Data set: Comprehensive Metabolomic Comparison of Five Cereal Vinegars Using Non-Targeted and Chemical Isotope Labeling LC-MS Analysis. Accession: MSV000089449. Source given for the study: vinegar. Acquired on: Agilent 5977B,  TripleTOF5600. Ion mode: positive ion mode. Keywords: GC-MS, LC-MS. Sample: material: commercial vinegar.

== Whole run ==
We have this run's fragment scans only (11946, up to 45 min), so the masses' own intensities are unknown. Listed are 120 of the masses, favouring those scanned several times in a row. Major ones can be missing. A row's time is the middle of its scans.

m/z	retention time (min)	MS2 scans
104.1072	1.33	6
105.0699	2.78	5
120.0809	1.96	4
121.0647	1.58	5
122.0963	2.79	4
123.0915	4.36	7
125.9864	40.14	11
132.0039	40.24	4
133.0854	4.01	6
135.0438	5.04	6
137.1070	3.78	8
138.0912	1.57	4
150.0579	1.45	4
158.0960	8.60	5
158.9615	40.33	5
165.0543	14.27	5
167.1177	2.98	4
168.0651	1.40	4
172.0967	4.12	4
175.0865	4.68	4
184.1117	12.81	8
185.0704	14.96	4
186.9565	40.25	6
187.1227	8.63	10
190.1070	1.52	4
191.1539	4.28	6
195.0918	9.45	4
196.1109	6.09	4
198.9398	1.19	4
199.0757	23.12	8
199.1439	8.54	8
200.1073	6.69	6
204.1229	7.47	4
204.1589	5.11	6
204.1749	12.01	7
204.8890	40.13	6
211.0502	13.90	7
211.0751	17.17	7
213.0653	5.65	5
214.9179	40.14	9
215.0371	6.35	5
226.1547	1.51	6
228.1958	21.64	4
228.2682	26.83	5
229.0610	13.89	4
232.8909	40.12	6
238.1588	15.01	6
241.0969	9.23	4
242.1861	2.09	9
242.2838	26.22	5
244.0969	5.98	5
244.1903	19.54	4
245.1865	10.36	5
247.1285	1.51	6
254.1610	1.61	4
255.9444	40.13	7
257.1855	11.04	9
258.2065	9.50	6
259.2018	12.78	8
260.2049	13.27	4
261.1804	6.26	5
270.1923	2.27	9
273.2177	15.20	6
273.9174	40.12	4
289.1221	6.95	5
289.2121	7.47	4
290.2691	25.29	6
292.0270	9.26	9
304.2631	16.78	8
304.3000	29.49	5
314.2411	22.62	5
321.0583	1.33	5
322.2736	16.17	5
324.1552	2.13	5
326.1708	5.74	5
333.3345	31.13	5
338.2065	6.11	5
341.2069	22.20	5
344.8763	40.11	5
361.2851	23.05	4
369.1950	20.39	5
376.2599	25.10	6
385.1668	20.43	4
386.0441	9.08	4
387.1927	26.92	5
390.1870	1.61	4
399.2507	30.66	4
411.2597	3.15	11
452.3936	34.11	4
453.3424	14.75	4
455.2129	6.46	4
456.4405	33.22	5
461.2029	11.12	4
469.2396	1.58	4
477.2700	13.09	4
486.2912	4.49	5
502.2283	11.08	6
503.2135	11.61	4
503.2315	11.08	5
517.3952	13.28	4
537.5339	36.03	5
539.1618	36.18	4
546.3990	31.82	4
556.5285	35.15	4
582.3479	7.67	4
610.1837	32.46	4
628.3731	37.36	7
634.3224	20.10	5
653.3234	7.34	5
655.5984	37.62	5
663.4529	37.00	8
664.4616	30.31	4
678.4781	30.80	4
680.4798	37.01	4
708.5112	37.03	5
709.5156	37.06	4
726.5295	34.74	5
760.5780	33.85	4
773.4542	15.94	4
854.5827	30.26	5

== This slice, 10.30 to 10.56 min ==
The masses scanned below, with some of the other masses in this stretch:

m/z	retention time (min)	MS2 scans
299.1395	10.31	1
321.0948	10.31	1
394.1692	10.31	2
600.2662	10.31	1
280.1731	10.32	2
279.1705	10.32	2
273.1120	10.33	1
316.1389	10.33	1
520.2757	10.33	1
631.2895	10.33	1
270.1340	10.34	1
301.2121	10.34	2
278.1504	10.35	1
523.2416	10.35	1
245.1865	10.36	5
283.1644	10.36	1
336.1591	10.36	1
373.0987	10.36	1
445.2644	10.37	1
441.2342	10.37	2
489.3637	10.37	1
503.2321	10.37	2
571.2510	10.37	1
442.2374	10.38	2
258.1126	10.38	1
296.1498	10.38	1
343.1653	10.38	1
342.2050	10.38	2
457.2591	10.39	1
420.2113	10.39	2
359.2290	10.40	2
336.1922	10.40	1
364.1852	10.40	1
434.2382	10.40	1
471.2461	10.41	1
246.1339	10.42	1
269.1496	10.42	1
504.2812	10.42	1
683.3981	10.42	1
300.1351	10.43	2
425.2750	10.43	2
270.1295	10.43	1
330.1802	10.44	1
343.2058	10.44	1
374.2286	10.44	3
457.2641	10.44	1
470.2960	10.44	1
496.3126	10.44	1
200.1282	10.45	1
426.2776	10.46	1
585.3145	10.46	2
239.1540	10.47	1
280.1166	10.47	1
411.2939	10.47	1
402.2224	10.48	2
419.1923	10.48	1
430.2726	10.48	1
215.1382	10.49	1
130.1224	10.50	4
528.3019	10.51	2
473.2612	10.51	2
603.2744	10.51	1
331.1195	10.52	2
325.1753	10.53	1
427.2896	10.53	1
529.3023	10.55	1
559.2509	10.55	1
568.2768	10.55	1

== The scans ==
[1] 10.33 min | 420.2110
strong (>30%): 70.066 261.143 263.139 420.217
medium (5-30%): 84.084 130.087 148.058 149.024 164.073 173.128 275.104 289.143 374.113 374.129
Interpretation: Fragments with one fitting formula: 70.066 C4H8N+.

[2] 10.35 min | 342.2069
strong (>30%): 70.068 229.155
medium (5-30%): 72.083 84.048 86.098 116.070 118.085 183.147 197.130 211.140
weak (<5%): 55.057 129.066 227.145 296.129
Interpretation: Fragments with one fitting formula: 116.070 C5H10NO2+, 86.098 C5H12N+.

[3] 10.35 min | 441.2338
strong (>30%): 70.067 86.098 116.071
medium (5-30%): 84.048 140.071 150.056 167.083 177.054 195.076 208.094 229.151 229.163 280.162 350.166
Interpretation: Ion C20H33N4O7+, likely [M+H]+ of C20H32N4O7; structure open. (p = 0.86).
Peaks: m/z 116.071 C5H10NO2+; m/z 140.071 C7H10NO2+; m/z 150.056 C8H8NO2+; m/z 167.083 C8H11N2O2+; m/z 177.054 C10H9O3+; m/z 195.076 C9H11N2O3+; m/z 208.094 C6H14N3O5+
Candidates for C20H32N4O7 [M+H]+, with the chance of each: CCC(C)C(NC(=O)C(NC(=O)C1CCC(=O)N1)C(C)O)C(=O)N1CCCC1C(=O)O (in silico), p=5%; CC(C)CC(NC(=O)C(NC(=O)C1CCC(=O)N1)C(C)O)C(=O)N1CCCC1C(=O)O (in silico), p=5%; other, p=90%

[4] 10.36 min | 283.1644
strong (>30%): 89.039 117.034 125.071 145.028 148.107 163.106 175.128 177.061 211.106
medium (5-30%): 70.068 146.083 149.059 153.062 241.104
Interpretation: Fragments with one fitting formula: 89.039 C7H5+.

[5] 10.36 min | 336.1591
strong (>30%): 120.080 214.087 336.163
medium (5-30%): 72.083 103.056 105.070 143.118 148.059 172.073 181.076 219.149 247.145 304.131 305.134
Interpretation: Ion C21H22NO3+, likely [M+H]+ of C21H21NO3; structure open.

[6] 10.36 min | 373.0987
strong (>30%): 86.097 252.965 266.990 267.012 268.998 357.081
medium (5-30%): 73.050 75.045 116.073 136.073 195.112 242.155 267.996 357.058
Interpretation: Fragments with one fitting formula: 86.097 C5H12N+, 75.045 C3H7O2+.

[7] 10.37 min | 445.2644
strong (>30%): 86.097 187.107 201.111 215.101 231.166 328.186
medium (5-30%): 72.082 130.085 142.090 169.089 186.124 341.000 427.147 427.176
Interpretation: Tentative composition C20H37N4O7+. The call may need more than this one scan. (p = 0.57).
Peaks: m/z 86.097 C5H12N+; m/z 169.089 C12H11N+•; m/z 186.124 C8H16N3O2+; m/z 215.101 C4H15N4O6+; m/z 328.186 C15H26N3O5+

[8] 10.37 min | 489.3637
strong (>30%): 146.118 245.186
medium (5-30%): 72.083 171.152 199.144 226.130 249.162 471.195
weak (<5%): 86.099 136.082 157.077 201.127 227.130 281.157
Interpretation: Ion formula C24H49N4O6+; adduct and structure open. (p = 0.99). Likely class: Carboxylic acids and derivatives.
Peaks: m/z 146.118 C7H16NO2+; m/z 199.144 C10H19N2O2+; m/z 201.127 C14H17O+; m/z 226.130 C8H20NO6+; m/z 245.186 C12H25N2O3+; m/z 249.162 C14H21N2O2+

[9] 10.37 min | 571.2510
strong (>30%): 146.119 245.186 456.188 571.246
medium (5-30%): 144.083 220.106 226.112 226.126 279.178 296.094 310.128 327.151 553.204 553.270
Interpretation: Fragments with one fitting formula: 146.119 C7H16NO2+.

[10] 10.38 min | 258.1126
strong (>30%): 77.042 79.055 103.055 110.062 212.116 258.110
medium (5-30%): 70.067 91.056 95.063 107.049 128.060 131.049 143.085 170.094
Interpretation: Fragments with one fitting formula: 103.055 C8H7+, 91.056 C7H7+, 79.055 C6H7+.

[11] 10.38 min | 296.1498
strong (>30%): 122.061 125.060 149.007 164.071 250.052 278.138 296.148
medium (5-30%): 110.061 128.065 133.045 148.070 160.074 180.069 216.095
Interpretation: Fragments with one fitting formula: 122.061 C7H8NO+, 110.061 C6H8NO+.

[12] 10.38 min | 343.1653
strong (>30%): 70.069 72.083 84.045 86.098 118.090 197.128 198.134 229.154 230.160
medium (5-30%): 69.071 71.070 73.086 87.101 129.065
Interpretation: Fragments with one fitting formula: 84.045 C4H6NO+.

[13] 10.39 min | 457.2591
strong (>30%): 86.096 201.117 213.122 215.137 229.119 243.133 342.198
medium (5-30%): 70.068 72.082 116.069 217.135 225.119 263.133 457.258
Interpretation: Fragments with one fitting formula: 86.096 C5H12N+, 72.082 C4H10N+.

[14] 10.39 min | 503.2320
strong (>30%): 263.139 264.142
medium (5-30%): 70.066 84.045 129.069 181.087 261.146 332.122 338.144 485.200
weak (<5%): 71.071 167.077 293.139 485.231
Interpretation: Fragments with one fitting formula: 84.045 C4H6NO+, 70.066 C4H8N+.

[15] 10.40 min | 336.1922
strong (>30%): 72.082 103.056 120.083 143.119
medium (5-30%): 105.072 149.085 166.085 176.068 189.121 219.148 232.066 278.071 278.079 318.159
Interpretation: Tentative composition C17H26N3O4+. The call may need more than this one scan.

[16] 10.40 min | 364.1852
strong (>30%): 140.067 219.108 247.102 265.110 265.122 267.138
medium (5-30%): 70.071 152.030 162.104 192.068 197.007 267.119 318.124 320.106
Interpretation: No confident match or formula.

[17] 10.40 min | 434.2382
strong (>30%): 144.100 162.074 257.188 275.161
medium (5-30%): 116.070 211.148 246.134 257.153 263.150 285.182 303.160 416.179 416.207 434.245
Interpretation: Fragments with one fitting formula: 116.070 C5H10NO2+.

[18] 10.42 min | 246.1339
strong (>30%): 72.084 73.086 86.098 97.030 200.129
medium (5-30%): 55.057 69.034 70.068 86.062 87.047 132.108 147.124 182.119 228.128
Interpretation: Tentative composition C11H20NO5+. The call may need more than this one scan. Some main peaks are unassigned, so the spectrum may be mixed.

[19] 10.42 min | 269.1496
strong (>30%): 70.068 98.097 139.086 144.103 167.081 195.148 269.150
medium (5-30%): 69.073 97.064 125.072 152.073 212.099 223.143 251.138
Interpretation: Ion formula C13H21N2O4+; adduct and structure open. (p = 0.99). Likely class: Carboxylic acids and derivatives.
Peaks: m/z 97.064 C6H9O+; m/z 98.097 C6H12N+; m/z 125.072 C6H9N2O+; m/z 139.086 C7H11N2O+; m/z 144.103 C7H14NO2+; m/z 167.081 C8H11N2O2+; m/z 195.148 C11H19N2O+; m/z 223.143 C12H19N2O2+; m/z 251.138 C13H19N2O3+; m/z 269.150 C13H21N2O4+ precursor

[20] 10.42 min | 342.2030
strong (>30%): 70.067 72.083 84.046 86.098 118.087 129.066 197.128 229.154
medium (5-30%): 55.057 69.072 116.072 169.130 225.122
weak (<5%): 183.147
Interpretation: Tentative composition C16H28N3O5+. Another ion of the same compound would help confirm this. Some main peaks are unassigned, so the spectrum may be mixed.

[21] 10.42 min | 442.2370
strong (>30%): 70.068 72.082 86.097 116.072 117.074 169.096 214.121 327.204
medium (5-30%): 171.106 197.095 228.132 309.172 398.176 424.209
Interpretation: Ion formula C20H33N4O7+; adduct and structure open. The selected precursor is its M+1 isotope peak.

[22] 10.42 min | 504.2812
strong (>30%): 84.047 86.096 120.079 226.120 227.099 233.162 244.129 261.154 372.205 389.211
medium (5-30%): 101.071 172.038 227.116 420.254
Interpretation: Fragments with one fitting formula: 101.071 C4H9N2O+, 86.096 C5H12N+.

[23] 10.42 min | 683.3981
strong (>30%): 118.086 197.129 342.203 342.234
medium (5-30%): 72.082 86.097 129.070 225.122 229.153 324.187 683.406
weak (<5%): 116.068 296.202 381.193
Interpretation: The ion at 342.203 would be the monomer if this is a proton-bound dimer. Fragments with one fitting formula: 129.070 C10H9+, 118.086 C5H12NO2+, 86.097 C5H12N+.

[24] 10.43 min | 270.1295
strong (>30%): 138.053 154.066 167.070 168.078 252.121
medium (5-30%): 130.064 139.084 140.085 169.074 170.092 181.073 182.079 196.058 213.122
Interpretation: Precursor loses H2O to 252.121. Candidate ion formulas, none certain: C11H21NNaO5+, score 0.13.

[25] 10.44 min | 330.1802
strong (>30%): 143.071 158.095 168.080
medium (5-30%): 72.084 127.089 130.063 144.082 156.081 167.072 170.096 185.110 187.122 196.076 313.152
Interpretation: Ion C18H24N3O3+, likely [M+H]+ of C18H23N3O3; structure open.

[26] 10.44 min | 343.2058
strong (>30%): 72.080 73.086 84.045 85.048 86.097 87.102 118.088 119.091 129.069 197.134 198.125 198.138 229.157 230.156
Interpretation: Fragments with one fitting formula: 86.097 C5H12N+, 84.045 C4H6NO+, 72.080 C4H10N+.

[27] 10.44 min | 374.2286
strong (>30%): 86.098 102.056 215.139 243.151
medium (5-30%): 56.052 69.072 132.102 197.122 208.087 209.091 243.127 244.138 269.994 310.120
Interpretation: Tentative composition C17H32N3O6+. (p = 0.57).
Peaks: m/z 102.056 C4H8NO2+; m/z 132.102 C6H14NO2+; m/z 197.122 C14H15N+•; m/z 215.139 C10H19N2O3+; m/z 243.127 C15H17NO2+•; m/z 243.151 C15H19N2O+
Candidates for C17H31N3O6 [M+H]+, with the chance of each: Ile-Glu-Ile, CCC(C)C(N)C(=O)NC(CCC(=O)O)C(=O)NC(C(=O)O)C(C)CC, p=10%; Leu-Glu-Ile, CCC(C)C(NC(=O)C(CCC(=O)O)NC(=O)C(N)CC(C)C)C(=O)O, p=9%; Leu-Glu-Leu, CC(C)CC(N)C(=O)NC(CCC(=O)O)C(=O)NC(CC(C)C)C(=O)O, p=6%; Glu-Ile-Leu, CCC(C)C(NC(=O)C(N)CCC(=O)O)C(=O)NC(CC(C)C)C(=O)O, p=6%; other, p=69%

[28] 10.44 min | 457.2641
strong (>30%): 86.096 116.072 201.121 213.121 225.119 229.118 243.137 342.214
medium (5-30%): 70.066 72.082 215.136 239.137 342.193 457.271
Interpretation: Fragments with one fitting formula: 86.096 C5H12N+, 72.082 C4H10N+, 70.066 C4H8N+.

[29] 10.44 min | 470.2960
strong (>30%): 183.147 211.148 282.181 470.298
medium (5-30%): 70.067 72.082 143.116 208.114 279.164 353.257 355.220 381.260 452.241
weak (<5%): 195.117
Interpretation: Tentative composition C22H40N5O6+. (p = 0.57).
Peaks: m/z 195.117 C15H15+; m/z 211.148 C16H19+; m/z 279.164 C19H21NO+•; m/z 282.181 C14H24N3O3+; m/z 470.298 C22H40N5O6+ precursor
Candidates for C22H39N5O6 [M+H]+, with the chance of each: CC(C)CC(NC(=O)C(C)NC(=O)C(CC(C)C)NC(=O)C1CCCN1)C(=O)NCC(=O)O, p=13%; CC(C)CC(NC(=O)CNC(=O)C(CC(C)C)NC(=O)C1CCCN1)C(=O)NC(C)C(=O)O, p=3%; other, p=84%

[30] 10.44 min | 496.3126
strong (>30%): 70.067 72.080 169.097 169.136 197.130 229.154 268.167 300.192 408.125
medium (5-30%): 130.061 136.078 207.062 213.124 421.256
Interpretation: Ion C24H42N5O6+, likely [M+H]+ of C24H41N5O6; structure open. (p = 0.93). Likely class: Polypeptides.
Peaks: m/z 72.080 C4H10N+; m/z 130.061 C4H8N3O2+; m/z 169.097 C8H13N2O2+; m/z 197.130 C10H17N2O2+; m/z 207.062 C6H11N2O6+; m/z 213.124 C10H17N2O3+; m/z 268.167 C13H22N3O3+; m/z 300.192 C14H26N3O4+; m/z 421.256 C22H35N3O5+•

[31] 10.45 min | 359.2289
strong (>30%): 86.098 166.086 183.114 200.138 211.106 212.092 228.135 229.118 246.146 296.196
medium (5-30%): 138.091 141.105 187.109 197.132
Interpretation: Ion formula C16H31N4O5+; adduct and structure open. (p = 1.00).
Peaks: m/z 166.086 C9H12NO2+; m/z 183.114 C9H15N2O2+; m/z 187.109 C8H15N2O3+; m/z 212.092 C10H14NO4+; m/z 228.135 C10H18N3O3+; m/z 229.118 C10H17N2O4+; m/z 246.146 C10H20N3O4+; m/z 296.196 C15H26N3O3+

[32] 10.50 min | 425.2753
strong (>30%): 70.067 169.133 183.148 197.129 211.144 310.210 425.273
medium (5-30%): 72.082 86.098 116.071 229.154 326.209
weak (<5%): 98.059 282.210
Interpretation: Fragments with one fitting formula: 116.071 C5H10NO2+, 86.098 C5H12N+, 72.082 C4H10N+.

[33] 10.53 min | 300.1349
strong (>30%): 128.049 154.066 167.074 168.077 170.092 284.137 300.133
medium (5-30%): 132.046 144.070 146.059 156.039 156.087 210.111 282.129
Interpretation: Tentative composition C16H18N3O3+. Another ion of the same compound would help confirm this.

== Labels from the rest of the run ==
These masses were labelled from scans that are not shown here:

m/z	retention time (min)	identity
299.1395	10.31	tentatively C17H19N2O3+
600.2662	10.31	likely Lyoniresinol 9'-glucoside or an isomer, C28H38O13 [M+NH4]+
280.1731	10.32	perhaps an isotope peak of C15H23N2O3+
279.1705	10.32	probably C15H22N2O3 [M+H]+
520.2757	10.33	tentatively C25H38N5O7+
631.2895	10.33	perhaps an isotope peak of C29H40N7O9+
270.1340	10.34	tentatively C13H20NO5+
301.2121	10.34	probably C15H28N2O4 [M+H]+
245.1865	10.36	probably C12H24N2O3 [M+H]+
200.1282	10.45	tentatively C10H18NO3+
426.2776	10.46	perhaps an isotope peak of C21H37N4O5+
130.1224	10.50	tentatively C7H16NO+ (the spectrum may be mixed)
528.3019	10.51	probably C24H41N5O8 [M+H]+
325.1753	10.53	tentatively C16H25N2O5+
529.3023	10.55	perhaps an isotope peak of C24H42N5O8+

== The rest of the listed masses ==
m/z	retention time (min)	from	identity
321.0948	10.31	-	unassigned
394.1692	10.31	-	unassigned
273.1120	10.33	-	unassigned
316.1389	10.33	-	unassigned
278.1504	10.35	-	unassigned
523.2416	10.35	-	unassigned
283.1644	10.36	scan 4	unassigned
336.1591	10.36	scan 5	probably C21H21NO3 [M+H]+
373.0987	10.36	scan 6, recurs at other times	unassigned (perhaps background, or a peak's tail)
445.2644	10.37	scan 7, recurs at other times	tentatively C20H37N4O7+ (perhaps background, or a peak's tail)
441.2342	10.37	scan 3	probably C20H32N4O7 [M+H]+
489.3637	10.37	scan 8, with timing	probably [2M+H]+ of the molecule that gives 245.1865 (C12H24N2O3)
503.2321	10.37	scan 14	unassigned
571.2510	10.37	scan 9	unassigned
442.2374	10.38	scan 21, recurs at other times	perhaps an isotope peak of C20H33N4O7+ (perhaps background, or a peak's tail)
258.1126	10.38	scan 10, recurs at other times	unassigned (perhaps background, or a peak's tail)
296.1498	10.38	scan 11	unassigned
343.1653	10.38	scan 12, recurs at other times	unassigned (perhaps background, or a peak's tail)
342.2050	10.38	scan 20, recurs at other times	tentatively C16H28N3O5+ (the spectrum may be mixed) (perhaps background, or a peak's tail)
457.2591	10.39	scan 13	unassigned
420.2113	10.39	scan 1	unassigned
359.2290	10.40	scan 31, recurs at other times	C16H31N4O5+ (perhaps background, or a peak's tail)
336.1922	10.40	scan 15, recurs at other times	tentatively C17H26N3O4+ (perhaps background, or a peak's tail)
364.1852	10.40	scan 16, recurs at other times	unassigned (perhaps background, or a peak's tail)
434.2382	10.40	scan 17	unassigned
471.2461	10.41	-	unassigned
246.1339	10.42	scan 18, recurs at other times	tentatively C11H20NO5+ (the spectrum may be mixed) (perhaps background, or a peak's tail)
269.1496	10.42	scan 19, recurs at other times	C13H21N2O4+ (perhaps background, or a peak's tail)
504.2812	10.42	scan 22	unassigned
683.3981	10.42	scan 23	unassigned
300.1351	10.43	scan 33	tentatively C16H18N3O3+
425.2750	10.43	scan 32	unassigned
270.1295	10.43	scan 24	unassigned
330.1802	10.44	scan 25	probably C18H23N3O3 [M+H]+
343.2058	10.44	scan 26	unassigned
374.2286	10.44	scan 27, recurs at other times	tentatively C17H32N3O6+ (perhaps background, or a peak's tail)
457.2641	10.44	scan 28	unassigned
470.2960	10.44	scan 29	tentatively C22H40N5O6+
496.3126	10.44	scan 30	probably C24H41N5O6 [M+H]+
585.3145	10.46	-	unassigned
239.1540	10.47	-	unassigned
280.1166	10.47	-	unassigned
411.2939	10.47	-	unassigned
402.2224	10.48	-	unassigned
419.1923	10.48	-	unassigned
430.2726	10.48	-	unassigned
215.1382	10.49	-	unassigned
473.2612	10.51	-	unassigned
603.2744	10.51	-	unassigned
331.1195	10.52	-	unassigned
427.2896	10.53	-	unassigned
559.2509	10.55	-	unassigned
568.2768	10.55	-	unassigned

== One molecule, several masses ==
- At 10.36 min, 2 masses probably come from one molecule, C12H24N2O3: 245.1865 [M+H]+ and 489.3637 [2M+H]+.